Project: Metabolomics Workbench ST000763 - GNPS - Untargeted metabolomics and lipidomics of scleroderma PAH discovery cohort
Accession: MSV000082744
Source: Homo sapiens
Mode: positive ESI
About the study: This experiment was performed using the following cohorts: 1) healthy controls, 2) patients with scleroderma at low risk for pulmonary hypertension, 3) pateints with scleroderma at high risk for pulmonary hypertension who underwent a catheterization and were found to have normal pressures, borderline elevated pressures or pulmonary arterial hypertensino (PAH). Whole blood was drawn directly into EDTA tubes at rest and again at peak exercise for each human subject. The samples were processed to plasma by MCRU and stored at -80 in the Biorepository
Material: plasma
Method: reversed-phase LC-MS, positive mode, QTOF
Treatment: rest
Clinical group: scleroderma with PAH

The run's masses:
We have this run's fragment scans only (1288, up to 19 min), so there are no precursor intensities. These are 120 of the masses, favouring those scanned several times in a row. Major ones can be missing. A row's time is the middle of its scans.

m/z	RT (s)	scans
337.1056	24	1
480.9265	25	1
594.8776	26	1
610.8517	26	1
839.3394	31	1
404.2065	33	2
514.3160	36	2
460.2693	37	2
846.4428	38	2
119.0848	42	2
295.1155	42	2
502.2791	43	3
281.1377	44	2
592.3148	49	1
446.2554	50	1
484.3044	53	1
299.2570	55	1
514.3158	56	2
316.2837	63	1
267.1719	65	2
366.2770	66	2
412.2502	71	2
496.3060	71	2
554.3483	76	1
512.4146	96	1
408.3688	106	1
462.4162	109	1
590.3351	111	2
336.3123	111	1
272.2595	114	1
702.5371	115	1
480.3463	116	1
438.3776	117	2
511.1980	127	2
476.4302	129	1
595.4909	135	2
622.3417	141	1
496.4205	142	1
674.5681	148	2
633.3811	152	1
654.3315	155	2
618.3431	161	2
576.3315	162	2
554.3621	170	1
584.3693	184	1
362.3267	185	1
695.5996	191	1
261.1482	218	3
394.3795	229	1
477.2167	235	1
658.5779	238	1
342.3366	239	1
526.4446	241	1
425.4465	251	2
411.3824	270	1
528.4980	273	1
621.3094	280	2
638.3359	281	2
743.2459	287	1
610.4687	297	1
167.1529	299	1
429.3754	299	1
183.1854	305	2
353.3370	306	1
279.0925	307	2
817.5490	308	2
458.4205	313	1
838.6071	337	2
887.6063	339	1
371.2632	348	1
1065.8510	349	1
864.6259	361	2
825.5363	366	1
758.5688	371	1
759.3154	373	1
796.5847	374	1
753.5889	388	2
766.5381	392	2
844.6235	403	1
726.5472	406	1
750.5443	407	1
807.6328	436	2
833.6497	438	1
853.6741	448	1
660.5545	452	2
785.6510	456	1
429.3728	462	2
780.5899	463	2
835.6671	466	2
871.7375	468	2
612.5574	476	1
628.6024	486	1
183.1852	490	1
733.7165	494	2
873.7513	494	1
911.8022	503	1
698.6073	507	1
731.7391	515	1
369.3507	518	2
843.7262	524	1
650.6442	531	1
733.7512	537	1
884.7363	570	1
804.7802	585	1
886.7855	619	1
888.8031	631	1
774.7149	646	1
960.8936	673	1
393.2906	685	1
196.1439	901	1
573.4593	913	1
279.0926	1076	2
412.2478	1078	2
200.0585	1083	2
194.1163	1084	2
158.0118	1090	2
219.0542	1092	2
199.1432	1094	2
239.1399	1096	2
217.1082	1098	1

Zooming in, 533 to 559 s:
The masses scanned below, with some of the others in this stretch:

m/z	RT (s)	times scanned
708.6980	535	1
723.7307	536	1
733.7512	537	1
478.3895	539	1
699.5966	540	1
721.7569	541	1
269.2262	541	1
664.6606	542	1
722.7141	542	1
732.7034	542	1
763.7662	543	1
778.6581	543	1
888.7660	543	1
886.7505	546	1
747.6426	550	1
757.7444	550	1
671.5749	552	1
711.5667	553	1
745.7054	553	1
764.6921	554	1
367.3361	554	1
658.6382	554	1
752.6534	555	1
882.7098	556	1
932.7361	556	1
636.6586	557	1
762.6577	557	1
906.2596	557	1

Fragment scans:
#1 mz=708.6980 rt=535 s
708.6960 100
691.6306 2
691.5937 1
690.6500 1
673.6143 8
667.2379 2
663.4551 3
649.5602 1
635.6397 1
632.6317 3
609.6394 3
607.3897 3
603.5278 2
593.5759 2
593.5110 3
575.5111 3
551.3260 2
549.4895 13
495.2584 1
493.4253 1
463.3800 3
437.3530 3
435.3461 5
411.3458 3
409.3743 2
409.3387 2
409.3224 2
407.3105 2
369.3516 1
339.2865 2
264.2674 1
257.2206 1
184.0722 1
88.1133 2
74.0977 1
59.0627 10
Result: By mass alone: 88.1133 C5H14N+, 74.0977 C4H12N+. No formula scored well. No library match.

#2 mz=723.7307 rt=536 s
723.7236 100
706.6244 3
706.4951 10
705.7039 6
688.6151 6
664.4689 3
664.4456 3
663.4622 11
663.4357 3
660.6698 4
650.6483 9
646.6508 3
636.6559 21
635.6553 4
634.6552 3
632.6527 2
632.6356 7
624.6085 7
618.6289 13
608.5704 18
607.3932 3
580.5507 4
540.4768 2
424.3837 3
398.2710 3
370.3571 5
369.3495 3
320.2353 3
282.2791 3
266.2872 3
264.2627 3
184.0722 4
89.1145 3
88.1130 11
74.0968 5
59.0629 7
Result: By mass alone: 88.1130 C5H14N+, 74.0968 C4H12N+. No formula scored well. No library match.

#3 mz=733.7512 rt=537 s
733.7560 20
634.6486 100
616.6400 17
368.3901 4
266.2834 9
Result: Tentative formulas, best first: C48H97N2O2+, score 0.21. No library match.

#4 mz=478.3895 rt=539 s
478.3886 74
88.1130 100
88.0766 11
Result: Tentative composition C29H52NO4+. Confidence 0.74.
Annotated peaks:
  m/z 478.3886 C29H52NO4+ (precursor)
  m/z 88.1130 C5H14N+
  m/z 88.0766 C4H10NO+

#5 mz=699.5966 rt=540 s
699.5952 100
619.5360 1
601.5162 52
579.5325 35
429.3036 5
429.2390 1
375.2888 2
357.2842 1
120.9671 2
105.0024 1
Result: Reads as inorganic or metal-containing ion. Confidence 0.80.

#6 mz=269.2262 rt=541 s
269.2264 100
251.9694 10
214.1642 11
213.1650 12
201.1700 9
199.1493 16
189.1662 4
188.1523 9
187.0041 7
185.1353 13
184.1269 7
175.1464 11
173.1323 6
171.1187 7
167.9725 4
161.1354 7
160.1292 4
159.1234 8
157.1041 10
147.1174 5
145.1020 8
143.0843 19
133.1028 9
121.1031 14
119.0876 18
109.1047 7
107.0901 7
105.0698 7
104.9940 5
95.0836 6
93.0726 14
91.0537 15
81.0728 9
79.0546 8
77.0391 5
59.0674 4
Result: Tentative composition C20H29+.

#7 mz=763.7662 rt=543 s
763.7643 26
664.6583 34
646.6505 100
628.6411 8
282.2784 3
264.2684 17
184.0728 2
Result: Likely formula C49H95NO3 ([M+NH4]+, ion C49H99N2O3+). Confidence 0.75.
Annotated peaks:
  m/z 763.7643 C49H99N2O3+ (precursor)
  m/z 664.6583 C43H86NO3+ (C6H13N lost)
  m/z 646.6505 C43H84NO2+ (C6H15NO lost)
  m/z 264.2684 C18H34N+

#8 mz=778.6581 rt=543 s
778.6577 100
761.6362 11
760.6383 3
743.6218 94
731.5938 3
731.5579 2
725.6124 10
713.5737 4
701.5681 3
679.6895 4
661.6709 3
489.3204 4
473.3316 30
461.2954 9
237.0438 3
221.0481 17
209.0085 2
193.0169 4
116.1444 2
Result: Precursor loses NH3 to 761.6362, H2O + NH3 to 743.6218. No formula scored well. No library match.

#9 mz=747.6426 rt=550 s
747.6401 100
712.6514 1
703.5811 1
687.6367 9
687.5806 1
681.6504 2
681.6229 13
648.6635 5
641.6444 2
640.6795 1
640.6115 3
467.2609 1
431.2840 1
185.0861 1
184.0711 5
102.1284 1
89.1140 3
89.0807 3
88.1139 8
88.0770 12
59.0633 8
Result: By mass alone: 102.1284 C6H16N+, 88.0770 C4H10NO+. No formula scored well. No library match.

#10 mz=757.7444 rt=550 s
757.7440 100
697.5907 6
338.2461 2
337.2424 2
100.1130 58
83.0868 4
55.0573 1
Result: By mass alone: 100.1130 C6H14N+, 83.0868 C6H11+. Tentative formulas, best first: C46H97N2O5+, score 0.08. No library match.

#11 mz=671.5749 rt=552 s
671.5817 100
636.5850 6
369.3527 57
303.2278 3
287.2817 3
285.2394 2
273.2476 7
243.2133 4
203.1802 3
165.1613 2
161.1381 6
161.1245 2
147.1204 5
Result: Probably CE 20:5, C47H74O2, as [M+H]+. Confidence 0.73.
Annotated peaks:
  m/z 671.5817 C47H75O2+ (precursor)
  m/z 369.3527 C27H45+
  m/z 203.1802 C15H23+

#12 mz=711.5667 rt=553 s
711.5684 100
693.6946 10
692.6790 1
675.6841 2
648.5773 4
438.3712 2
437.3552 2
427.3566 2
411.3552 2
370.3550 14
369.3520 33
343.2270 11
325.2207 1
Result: Probably CE 20:4;O, C47H76O3, as [M+Na]+. This ion alone may not settle the call. Confidence 0.84.

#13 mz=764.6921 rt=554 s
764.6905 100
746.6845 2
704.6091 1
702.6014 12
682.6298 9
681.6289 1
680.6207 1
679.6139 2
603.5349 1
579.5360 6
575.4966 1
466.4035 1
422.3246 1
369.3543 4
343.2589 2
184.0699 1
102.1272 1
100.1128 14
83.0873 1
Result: Precursor loses H2O to 746.6845. By mass alone: 100.1128 C6H14N+. No formula scored well. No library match.

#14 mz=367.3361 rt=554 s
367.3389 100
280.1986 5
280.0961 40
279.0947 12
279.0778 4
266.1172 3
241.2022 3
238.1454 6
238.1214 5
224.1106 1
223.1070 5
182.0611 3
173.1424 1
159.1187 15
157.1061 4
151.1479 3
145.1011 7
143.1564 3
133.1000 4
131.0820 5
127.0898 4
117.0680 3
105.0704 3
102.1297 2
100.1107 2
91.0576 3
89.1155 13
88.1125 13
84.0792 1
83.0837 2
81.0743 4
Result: Tentative composition C27H43+. This scan alone may not settle the call.

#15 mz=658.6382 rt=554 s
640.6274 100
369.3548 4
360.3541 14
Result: Precursor loses H2O to 640.6274. Tentative formulas, best first: C40H84NO5+, score 0.64. Top candidate: [M+H]+ of C40H83NO5. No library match.

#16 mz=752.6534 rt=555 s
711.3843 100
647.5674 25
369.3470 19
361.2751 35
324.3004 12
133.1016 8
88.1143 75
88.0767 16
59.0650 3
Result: By mass alone: 133.1016 C10H13+, 88.0767 C4H10NO+. No formula scored well. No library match.

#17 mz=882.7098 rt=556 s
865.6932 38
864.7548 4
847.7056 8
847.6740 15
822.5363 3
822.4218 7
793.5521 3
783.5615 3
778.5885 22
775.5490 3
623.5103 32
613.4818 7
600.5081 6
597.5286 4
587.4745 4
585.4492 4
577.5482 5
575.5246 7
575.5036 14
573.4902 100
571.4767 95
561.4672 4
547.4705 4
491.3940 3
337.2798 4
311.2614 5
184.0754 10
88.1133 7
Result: Precursor loses H2O + NH3 to 847.6740. By mass alone: 88.1133 C5H14N+. No formula scored well. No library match.

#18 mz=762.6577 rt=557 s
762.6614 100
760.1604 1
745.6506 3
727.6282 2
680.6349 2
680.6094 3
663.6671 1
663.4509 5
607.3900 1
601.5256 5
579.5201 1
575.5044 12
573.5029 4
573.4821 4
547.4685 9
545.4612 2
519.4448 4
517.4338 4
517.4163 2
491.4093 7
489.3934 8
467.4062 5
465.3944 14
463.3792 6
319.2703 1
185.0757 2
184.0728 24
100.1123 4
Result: Formula only (level 4): ion C47H88NO6+; adduct uncertain.
Annotated peaks:
  m/z 762.6614 C47H88NO6+ (precursor)
  m/z 727.6282 C47H83O5+ (H2O + NH3 lost)
  m/z 680.6349 C46H82NO2+
  m/z 680.6094 C46H80O3+•
  m/z 663.6671 C44H87O3+ (C3HNO3 lost)
  m/z 575.5044 C37H67O4+ (C10H21NO2 lost)
  m/z 545.4612 C35H61O4+
  m/z 519.4448 C33H59O4+
  m/z 491.4093 C31H55O4+
  m/z 489.3934 C31H53O4+
  m/z 465.3944 C29H53O4+
  m/z 463.3792 C29H51O4+
  m/z 100.1123 C6H14N+

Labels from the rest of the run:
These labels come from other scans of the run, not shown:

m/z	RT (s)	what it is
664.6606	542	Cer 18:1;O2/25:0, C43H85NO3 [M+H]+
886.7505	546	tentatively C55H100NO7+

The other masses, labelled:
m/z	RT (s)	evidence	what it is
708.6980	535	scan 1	no label
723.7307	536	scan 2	no label
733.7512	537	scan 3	no label
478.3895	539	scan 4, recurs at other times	tentatively C29H52NO4+ (perhaps background, or a peak's tail)
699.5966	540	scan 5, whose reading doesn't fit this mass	no label
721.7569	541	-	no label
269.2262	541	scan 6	tentatively C20H29+
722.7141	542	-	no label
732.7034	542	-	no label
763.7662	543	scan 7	probably C49H95NO3 [M+NH4]+
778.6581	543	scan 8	no label
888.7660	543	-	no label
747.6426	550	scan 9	no label
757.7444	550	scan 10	no label
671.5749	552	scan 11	likely CE 20:5, C47H74O2 [M+H]+
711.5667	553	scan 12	likely CE 20:4;O, C47H76O3 [M+Na]+
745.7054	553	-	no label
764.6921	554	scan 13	no label
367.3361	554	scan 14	tentatively C27H43+
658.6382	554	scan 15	no label
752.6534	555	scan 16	no label
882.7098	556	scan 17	no label
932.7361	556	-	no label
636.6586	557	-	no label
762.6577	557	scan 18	C47H88NO6+
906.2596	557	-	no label